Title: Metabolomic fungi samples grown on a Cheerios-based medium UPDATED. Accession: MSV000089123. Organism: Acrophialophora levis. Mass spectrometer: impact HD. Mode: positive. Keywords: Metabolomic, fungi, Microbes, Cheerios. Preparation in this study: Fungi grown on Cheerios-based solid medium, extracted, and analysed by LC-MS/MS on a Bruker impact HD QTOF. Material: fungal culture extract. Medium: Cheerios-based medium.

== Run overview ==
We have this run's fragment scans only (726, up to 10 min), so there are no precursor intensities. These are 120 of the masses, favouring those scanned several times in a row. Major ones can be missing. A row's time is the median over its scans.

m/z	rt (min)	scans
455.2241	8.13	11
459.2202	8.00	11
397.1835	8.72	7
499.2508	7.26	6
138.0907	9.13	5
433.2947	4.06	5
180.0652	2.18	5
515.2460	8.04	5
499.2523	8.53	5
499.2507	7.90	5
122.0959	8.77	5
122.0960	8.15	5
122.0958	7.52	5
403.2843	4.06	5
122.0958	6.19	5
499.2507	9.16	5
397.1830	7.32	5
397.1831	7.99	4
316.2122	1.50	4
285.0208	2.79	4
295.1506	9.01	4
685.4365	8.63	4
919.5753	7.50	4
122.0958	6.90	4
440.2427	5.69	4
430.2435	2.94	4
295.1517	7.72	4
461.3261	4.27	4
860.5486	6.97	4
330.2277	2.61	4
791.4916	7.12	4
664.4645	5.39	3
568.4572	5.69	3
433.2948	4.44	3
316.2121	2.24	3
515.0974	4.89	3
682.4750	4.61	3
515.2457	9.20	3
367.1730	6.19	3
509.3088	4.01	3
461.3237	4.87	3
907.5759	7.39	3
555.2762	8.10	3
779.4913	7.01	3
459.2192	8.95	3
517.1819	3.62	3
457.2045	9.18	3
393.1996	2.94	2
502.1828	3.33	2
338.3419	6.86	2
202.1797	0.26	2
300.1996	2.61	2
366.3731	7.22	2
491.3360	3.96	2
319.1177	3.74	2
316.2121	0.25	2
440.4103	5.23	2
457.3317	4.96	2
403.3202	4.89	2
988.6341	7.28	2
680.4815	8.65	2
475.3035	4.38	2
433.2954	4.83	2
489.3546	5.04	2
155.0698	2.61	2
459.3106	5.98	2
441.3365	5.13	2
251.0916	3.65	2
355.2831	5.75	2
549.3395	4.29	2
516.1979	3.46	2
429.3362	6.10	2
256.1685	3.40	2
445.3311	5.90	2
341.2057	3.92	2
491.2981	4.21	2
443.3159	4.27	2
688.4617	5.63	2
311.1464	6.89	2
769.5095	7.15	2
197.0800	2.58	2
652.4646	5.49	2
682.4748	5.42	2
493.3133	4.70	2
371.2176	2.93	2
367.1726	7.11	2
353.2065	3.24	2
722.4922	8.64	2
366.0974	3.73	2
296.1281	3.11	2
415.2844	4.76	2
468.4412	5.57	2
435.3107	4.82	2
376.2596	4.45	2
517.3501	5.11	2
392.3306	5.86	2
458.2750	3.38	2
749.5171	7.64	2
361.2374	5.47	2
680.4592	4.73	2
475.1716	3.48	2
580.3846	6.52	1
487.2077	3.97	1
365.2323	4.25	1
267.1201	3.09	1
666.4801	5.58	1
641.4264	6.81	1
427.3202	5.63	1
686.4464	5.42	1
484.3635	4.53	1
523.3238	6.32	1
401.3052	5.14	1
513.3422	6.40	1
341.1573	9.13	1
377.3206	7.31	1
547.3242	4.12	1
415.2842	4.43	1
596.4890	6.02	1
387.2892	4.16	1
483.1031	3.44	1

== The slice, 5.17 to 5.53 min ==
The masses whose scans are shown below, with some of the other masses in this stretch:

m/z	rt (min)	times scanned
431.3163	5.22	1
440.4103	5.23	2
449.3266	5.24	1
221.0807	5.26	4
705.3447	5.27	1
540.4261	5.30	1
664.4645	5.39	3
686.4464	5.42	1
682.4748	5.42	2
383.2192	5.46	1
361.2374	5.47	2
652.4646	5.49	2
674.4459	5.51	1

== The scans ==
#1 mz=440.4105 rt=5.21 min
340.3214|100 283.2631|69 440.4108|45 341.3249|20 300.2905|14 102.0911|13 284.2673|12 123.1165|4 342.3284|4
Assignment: C27H54NO3+; most likely C27H53NO3 as [M+H]+. No structure assigned.

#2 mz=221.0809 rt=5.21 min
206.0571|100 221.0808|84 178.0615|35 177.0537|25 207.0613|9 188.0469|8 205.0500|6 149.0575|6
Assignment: Level 3: C12H12O4 | [M+H]+ | Eugenitin or isomer | COc1cc2oc(C)cc(=O)c2c(O)c1C. (Benzopyrans).
Annotated peaks:
- 221.0808 precursor
- 206.0571 C11H10O4+•
- 178.0615 C10H10O3+•
- 177.0537 C10H9O3+ (loss of C2H4O)

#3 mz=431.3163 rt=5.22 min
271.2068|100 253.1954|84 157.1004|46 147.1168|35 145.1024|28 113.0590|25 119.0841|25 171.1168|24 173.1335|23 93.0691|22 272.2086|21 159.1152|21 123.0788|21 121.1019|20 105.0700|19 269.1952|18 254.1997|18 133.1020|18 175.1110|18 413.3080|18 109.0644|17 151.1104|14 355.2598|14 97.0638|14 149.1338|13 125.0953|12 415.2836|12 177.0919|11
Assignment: The ion is C27H43O4+. This scan alone may not settle the call.

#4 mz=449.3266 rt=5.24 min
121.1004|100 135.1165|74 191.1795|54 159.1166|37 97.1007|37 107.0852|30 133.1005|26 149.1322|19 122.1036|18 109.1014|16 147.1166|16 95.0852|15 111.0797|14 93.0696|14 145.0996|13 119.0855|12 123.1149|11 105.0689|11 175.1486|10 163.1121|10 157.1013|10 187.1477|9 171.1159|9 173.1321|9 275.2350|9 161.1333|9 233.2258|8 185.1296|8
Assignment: Tentative composition C27H45O5+.
Annotated peaks:
- 275.2350 C19H31O+
- 233.2258 C17H29+
- 191.1795 C14H23+
- 187.1477 C14H19+
- 173.1321 C13H17+
- 171.1159 C13H15+
- 163.1121 C11H15O+
- 159.1166 C12H15+
- 157.1013 C12H13+
- 149.1322 C11H17+
- 147.1166 C11H15+
- 135.1165 C10H15+
- 133.1005 C10H13+
- 121.1004 C9H13+
- 119.0855 C9H11+
- 111.0797 C7H11O+
- 109.1014 C8H13+
- 107.0852 C8H11+
- 105.0689 C8H9+
- 97.1007 C7H13+
- 95.0852 C7H11+
- 93.0696 C7H9+

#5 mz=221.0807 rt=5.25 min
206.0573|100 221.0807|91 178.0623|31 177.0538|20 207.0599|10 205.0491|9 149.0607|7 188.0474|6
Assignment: [M+H]+ of C12H12O4; probably Eugenitin, COc1cc2oc(C)cc(=O)c2c(O)c1C or a near isomer. Class: Benzopyrans.
Candidates for C12H12O4 [M+H]+, with the chance of each:
- Eugenitin, COc1cc2oc(C)cc(=O)c2c(O)c1C (37%)
- 2,6-dimethyl-5-methoxyl-7-hydroxylchromone, COc1c(C)c(O)cc2oc(C)cc(=O)c12 (6%)
- Isoeugenitin, COc1cc(O)c2c(=O)cc(C)oc2c1C (4%)
- not listed (53%)
Annotated peaks:
- 221.0807 precursor
- 206.0573 C11H10O4+•
- 205.0491 C11H9O4+ (loss of CH4)
- 178.0623 C10H10O3+•
- 177.0538 C10H9O3+ (loss of C2H4O)

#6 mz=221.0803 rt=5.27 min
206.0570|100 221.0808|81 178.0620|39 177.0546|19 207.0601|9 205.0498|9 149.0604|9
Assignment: [M+H]+ of C12H12O4. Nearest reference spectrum Eugenitin, COc1cc2oc(C)cc(=O)c2c(O)c1C; the fit is partial, so an isomer is as likely. Belongs to Organoheterocyclic compounds > Benzopyrans.
Annotated peaks:
- 221.0808 precursor
- 206.0570 C11H10O4+•
- 205.0498 C11H9O4+ (loss of CH4)
- 178.0620 C10H10O3+•
- 177.0546 C10H9O3+ (loss of C2H4O)

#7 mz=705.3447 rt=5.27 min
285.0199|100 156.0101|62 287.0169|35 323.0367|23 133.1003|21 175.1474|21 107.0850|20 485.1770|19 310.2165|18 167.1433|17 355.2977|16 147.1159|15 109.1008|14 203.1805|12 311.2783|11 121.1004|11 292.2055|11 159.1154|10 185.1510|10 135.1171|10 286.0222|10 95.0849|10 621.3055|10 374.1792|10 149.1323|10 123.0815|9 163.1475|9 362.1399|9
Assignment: Small ions: 163.1475 C12H19+, 149.1323 C11H17+, 147.1159 C11H15+, 133.1003 C10H13+, 121.1004 C9H13+, 109.1008 C8H13+, 107.0850 C8H11+, 95.0849 C7H11+. No formula scored well. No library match.

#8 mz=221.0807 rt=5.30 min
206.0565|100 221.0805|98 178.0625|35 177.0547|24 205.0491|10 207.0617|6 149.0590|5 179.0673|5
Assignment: C12H12O4, [M+H]+: Eugenitin or an isomer (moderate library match). COc1cc2oc(C)cc(=O)c2c(O)c1C. Compound class: Benzopyrans.
Annotated peaks:
- 221.0805 precursor
- 206.0565 C11H10O4+•
- 205.0491 C11H9O4+ (loss of CH4)
- 178.0625 C10H10O3+•
- 177.0547 C10H9O3+ (loss of C2H4O)
- 149.0590 C9H9O2+ (loss of C3H4O2)

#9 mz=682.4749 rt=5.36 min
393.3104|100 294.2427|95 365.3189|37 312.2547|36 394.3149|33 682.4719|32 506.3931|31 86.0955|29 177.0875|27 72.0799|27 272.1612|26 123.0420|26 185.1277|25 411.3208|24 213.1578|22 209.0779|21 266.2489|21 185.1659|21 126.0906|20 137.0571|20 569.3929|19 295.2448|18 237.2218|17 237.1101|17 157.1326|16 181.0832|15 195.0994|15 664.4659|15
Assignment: Tentative composition C35H64N5O8+.
Annotated peaks:
- 682.4719 precursor
- 569.3929 C34H53N2O5+
- 506.3931 C29H52N3O4+
- 411.3208 C23H43N2O4+
- 393.3104 C23H41N2O3+
- 365.3189 C27H41+
- 312.2547 C21H32N2+•
- 294.2427 C18H32NO2+
- 237.1101 C11H15N3O3+•
- 209.0779 C9H11N3O3+•
- 195.0994 C9H13N3O2+•
- 185.1277 C9H17N2O2+
- 181.0832 C8H11N3O2+•
- 157.1326 C8H17N2O+
- 137.0571 C6H7N3O+•
- 126.0906 C7H12NO+
- 86.0955 C5H12N+
- 72.0799 C4H10N+

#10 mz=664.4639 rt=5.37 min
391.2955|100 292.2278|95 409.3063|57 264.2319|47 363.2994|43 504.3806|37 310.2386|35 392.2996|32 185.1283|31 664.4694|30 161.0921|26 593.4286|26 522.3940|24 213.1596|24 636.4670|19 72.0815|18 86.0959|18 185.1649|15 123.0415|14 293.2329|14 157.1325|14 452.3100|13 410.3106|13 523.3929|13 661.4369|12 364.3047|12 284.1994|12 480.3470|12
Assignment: C35H62N5O7+; most likely C35H61N5O7 as [M+H]+. No structure assigned. Class: Peptidomimetics.
Annotated peaks:
- 664.4694 precursor
- 636.4670 C34H62N5O6+ (loss of CO)
- 452.3100 C24H42N3O5+
- 409.3063 C23H41N2O4+
- 391.2955 C23H39N2O3+
- 363.2994 C22H39N2O2+
- 310.2386 C21H30N2+•
- 284.1994 C19H26NO+
- 264.2319 C17H30NO+
- 213.1596 C11H21N2O2+
- 185.1649 C10H21N2O+
- 185.1283 C9H17N2O2+
- 161.0921 C6H13N2O3+
- 157.1325 C8H17N2O+
- 86.0959 C5H12N+
- 72.0815 C4H10N+

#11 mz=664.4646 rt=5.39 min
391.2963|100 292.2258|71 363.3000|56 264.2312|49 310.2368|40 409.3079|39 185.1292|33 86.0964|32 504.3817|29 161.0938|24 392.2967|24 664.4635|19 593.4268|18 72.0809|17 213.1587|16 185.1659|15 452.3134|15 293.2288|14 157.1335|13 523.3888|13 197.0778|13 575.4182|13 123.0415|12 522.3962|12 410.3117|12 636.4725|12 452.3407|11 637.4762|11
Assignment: C35H62N5O7+; most likely C35H61N5O7 as [M+H]+. No structure assigned. Class: Peptidomimetics.
Annotated peaks:
- 664.4635 precursor
- 593.4268 C32H57N4O6+ (loss of C3H5NO)
- 523.3888 C33H51N2O3+
- 452.3407 C20H46N5O6+
- 452.3134 C26H44O6+•
- 409.3079 C28H41O2+
- 363.3000 C22H39N2O2+
- 310.2368 C18H32NO3+
- 292.2258 C18H30NO2+
- 264.2312 C17H30NO+
- 213.1587 C11H21N2O2+
- 161.0938 C9H11N3+•
- 157.1335 C8H17N2O+
- 86.0964 C5H12N+
- 72.0809 C4H10N+

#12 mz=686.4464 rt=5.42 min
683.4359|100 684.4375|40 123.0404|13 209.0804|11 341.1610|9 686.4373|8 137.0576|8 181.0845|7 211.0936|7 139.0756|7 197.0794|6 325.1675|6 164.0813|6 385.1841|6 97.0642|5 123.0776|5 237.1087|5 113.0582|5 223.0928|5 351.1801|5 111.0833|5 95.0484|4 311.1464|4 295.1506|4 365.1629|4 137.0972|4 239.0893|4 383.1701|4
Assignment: Comes out with scan 10, and the two masses fit one molecule, C35H61N5O7, as [M+H]+ there and [M+Na]+ here. So this ion is probably C35H61N5NaO7+.

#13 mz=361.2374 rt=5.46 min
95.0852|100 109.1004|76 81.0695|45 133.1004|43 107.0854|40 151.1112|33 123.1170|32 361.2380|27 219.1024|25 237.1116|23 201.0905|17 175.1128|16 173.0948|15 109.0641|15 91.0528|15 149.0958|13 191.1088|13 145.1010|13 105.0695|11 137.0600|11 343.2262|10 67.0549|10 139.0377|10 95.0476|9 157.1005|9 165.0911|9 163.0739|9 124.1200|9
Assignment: The ion is C22H33O4+.
Annotated peaks:
- 361.2380 precursor
- 343.2262 C22H31O3+ (loss of H2O)
- 237.1116 C13H17O4+
- 201.0905 C13H13O2+
- 173.0948 C12H13O+
- 165.0911 C10H13O2+
- 163.0739 C10H11O2+
- 157.1005 C12H13+
- 151.1112 C10H15O+
- 149.0958 C10H13O+
- 145.1010 C11H13+
- 139.0377 C7H7O3+
- 137.0600 C8H9O2+
- 133.1004 C10H13+
- 123.1170 C9H15+
- 109.1004 C8H13+
- 109.0641 C7H9O+
- 107.0854 C8H11+
- 105.0695 C8H9+
- 95.0852 C7H11+
- 81.0695 C6H9+
- 67.0549 C5H7+

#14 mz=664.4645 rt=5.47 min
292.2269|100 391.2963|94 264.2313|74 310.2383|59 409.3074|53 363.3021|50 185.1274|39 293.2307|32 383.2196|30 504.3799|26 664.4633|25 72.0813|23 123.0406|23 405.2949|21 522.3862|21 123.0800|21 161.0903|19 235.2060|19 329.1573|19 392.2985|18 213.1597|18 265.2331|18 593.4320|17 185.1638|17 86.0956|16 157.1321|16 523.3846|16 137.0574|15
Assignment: C35H62N5O7+; most likely C35H61N5O7 as [M+H]+. No structure assigned. Class: Peptidomimetics.
Annotated peaks:
- 664.4633 precursor
- 523.3846 C28H51N4O5+
- 405.2949 C20H41N2O6+
- 363.3021 C27H39+
- 310.2383 C21H30N2+•
- 292.2269 C18H30NO2+
- 264.2313 C17H30NO+
- 213.1597 C11H21N2O2+
- 185.1638 C10H21N2O+
- 185.1274 C9H17N2O2+
- 157.1321 C8H17N2O+
- 137.0574 C6H7N3O+•
- 86.0956 C5H12N+
- 72.0813 C4H10N+

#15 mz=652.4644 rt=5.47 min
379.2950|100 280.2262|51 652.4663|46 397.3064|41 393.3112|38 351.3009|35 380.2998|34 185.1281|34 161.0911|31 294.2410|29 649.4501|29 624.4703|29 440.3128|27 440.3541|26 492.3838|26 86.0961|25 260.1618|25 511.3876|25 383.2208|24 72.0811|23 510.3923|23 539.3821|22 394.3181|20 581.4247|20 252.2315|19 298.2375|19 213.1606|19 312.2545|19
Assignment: C34H62N5O7+; most likely C34H61N5O7 as [M+H]+. No structure assigned. Class: Peptidomimetics.
Annotated peaks:
- 652.4663 precursor
- 581.4247 C31H57N4O6+ (loss of C3H5NO)
- 539.3821 C33H51N2O4+
- 511.3876 C32H51N2O3+
- 440.3128 C25H44O6+•
- 397.3064 C22H41N2O4+
- 393.3112 C23H41N2O3+
- 379.2950 C22H39N2O3+
- 351.3009 C21H39N2O2+
- 312.2545 C21H32N2+•
- 298.2375 C17H32NO3+
- 294.2410 C18H32NO2+
- 280.2262 C17H30NO2+
- 252.2315 C16H30NO+
- 185.1281 C9H17N2O2+
- 161.0911 C6H13N2O3+
- 86.0961 C5H12N+
- 72.0811 C4H10N+

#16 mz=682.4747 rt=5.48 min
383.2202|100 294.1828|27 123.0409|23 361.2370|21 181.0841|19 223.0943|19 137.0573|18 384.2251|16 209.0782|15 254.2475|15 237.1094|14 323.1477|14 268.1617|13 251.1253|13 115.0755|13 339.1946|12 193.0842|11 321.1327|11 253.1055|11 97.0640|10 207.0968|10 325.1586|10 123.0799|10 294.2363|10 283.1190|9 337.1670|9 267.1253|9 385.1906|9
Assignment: Tentative composition C35H64N5O8+. This scan alone may not settle the call.
Annotated peaks:
- 339.1946 C22H27O3+
- 254.2475 C16H32NO+
- 253.1055 C13H17O5+
- 251.1253 C12H17N3O3+•
- 237.1094 C11H15N3O3+•
- 223.0943 C10H13N3O3+•
- 209.0782 C9H11N3O3+•
- 207.0968 C7H15N2O5+
- 193.0842 C9H11N3O2+•
- 181.0841 C8H11N3O2+•
- 137.0573 C6H7N3O+•
- 115.0755 C6H11O2+
- 97.0640 C6H9O+

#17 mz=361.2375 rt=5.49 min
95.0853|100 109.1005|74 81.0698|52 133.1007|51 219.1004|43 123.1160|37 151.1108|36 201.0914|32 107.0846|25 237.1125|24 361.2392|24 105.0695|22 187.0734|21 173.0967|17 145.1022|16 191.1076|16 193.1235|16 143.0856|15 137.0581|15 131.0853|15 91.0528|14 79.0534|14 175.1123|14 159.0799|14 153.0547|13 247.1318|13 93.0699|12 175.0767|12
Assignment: C22H33O4+; most likely C22H32O4 as [M+H]+. No structure assigned.
Annotated peaks:
- 361.2392 precursor
- 247.1318 C15H19O3+
- 219.1004 C13H15O3+
- 159.0799 C11H11O+
- 153.0547 C8H9O3+
- 151.1108 C10H15O+
- 143.0856 C11H11+
- 133.1007 C10H13+
- 131.0853 C10H11+
- 123.1160 C9H15+
- 109.1005 C8H13+
- 107.0846 C8H11+
- 105.0695 C8H9+
- 95.0853 C7H11+
- 93.0699 C7H9+
- 81.0698 C6H9+
- 79.0534 C6H7+

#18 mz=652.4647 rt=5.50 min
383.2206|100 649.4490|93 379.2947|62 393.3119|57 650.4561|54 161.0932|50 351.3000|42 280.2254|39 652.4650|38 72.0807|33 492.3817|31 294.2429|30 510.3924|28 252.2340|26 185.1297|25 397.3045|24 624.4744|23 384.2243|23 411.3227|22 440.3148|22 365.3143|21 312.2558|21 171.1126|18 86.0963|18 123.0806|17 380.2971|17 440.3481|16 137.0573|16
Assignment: C34H62N5O7+; most likely C34H61N5O7 as [M+H]+. No structure assigned. Class: Peptidomimetics.
Annotated peaks:
- 652.4650 precursor
- 397.3045 C22H41N2O4+
- 379.2947 C22H39N2O3+
- 365.3143 C22H41N2O2+
- 351.3000 C21H39N2O2+
- 312.2558 C21H32N2+•
- 294.2429 C18H32NO2+
- 280.2254 C17H30NO2+
- 171.1126 C8H15N2O2+
- 161.0932 C9H11N3+•
- 137.0573 C6H7N3O+•
- 86.0963 C5H12N+
- 72.0807 C4H10N+

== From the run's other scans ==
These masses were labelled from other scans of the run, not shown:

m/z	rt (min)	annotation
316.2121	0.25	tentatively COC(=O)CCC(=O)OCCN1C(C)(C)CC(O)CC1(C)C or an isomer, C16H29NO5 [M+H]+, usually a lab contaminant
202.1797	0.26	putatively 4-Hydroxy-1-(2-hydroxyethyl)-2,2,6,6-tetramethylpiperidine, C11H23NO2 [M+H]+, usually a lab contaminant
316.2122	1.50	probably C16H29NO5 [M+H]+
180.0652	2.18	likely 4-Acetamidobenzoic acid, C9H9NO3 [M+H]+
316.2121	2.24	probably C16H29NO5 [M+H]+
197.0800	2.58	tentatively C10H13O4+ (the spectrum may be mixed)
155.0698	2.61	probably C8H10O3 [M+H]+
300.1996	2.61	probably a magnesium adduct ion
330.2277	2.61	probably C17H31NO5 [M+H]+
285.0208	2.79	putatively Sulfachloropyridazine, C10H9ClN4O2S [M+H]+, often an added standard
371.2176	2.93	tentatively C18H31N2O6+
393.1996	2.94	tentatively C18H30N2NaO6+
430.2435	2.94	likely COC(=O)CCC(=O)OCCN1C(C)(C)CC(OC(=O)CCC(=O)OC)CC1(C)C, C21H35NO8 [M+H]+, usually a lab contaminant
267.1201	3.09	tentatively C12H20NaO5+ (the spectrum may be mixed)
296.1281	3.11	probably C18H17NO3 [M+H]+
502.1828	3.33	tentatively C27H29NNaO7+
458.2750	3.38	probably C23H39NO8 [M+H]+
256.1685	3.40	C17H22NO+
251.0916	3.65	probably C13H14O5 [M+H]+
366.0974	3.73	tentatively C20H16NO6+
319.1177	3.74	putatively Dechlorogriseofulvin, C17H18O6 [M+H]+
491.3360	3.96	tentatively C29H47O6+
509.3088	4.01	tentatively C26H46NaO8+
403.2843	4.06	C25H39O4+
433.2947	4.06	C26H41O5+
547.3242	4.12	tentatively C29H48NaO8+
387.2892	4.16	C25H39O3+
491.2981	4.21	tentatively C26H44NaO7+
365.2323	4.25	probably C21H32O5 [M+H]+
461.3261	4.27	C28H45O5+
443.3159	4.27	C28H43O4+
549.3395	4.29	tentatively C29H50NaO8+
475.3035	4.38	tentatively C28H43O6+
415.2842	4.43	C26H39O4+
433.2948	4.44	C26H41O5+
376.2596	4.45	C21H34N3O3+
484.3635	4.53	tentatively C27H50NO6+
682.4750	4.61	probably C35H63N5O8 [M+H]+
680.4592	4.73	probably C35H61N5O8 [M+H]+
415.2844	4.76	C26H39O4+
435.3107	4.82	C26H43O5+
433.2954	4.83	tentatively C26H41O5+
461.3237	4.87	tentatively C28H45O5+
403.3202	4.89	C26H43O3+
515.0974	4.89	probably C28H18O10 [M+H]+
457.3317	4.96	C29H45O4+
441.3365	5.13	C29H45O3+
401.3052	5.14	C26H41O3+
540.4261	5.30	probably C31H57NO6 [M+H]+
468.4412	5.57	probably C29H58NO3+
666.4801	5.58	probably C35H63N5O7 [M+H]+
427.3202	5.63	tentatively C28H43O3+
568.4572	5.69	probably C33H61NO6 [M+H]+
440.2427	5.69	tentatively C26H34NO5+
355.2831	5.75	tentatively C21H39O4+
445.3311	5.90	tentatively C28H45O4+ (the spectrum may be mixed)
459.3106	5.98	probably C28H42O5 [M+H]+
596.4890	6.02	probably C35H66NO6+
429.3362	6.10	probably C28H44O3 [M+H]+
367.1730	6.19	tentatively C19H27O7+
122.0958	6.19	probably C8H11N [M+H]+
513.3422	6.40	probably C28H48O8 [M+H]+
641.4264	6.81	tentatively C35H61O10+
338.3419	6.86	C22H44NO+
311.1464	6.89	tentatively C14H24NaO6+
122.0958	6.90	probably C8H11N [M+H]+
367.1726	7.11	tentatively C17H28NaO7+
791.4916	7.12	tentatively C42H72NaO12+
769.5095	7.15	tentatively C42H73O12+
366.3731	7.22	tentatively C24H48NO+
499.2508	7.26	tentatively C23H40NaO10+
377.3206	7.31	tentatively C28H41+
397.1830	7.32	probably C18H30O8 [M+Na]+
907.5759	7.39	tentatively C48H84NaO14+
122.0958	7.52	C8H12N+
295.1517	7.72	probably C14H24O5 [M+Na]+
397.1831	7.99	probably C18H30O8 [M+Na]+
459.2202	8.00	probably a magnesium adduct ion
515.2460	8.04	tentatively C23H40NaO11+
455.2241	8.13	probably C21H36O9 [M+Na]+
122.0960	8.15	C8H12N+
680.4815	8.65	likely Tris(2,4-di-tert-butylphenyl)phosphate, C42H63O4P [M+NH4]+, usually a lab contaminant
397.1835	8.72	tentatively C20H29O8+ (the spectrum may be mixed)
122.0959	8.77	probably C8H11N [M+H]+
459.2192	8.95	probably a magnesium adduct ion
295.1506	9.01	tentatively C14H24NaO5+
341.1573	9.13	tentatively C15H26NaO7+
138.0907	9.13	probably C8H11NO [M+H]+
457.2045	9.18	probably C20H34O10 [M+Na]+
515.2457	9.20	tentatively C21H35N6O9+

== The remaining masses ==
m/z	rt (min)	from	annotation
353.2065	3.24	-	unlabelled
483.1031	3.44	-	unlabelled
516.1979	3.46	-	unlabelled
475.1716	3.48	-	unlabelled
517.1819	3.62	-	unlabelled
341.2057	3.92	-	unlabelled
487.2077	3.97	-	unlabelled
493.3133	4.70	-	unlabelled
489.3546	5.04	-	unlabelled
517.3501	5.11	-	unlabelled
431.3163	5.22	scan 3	probably C27H43O4+
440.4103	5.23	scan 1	probably C27H53NO3 [M+H]+
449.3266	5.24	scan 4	tentatively C27H45O5+
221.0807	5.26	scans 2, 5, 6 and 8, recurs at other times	likely Eugenitin or an isomer, C12H12O4 [M+H]+ (perhaps background, or a peak's tail)
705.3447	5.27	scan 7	unlabelled
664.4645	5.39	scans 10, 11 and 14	probably C35H61N5O7 [M+H]+
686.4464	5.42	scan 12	probably C35H61N5NaO7+ (the spectrum may be mixed)
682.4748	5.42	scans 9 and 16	tentatively C35H64N5O8+
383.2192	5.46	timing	probably [M+Na]+ of the molecule that gives 361.2374 (C22H32O4)
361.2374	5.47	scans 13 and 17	probably C22H32O4 [M+H]+
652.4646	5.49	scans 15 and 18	probably C34H61N5O7 [M+H]+
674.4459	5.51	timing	probably [M+Na]+ of the molecule that gives 652.4646 (C34H61N5O7)
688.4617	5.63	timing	probably [M+Na]+ of the molecule that gives 666.4801 (C35H63N5O7)
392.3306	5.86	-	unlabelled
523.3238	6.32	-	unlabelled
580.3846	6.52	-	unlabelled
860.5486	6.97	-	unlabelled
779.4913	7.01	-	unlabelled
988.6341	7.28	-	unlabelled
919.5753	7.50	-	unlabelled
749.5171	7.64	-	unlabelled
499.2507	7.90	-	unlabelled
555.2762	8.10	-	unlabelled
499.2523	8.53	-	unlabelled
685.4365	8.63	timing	probably [M+Na]+ of the molecule that gives 680.4815 (likely Tris(2,4-di-tert-butylphenyl)phosphate), usually a lab contaminant
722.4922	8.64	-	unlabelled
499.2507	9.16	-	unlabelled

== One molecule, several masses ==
- At 5.47 min, 2 masses probably come from one molecule, C22H32O4: 361.2374 [M+H]+ and 383.2192 [M+Na]+.
- At 5.49 min, 2 masses probably come from one molecule, C34H61N5O7: 652.4646 [M+H]+ and 674.4459 [M+Na]+.
- At 5.58 min, 2 masses probably come from one molecule, C35H63N5O7: 666.4801 [M+H]+ and 688.4617 [M+Na]+.
- At 8.65 min, 2 masses probably come from one molecule, likely Tris(2,4-di-tert-butylphenyl)phosphate (C42H63O4P), usually a lab contaminant: 680.4815 [M+NH4]+ and 685.4365 [M+Na]+.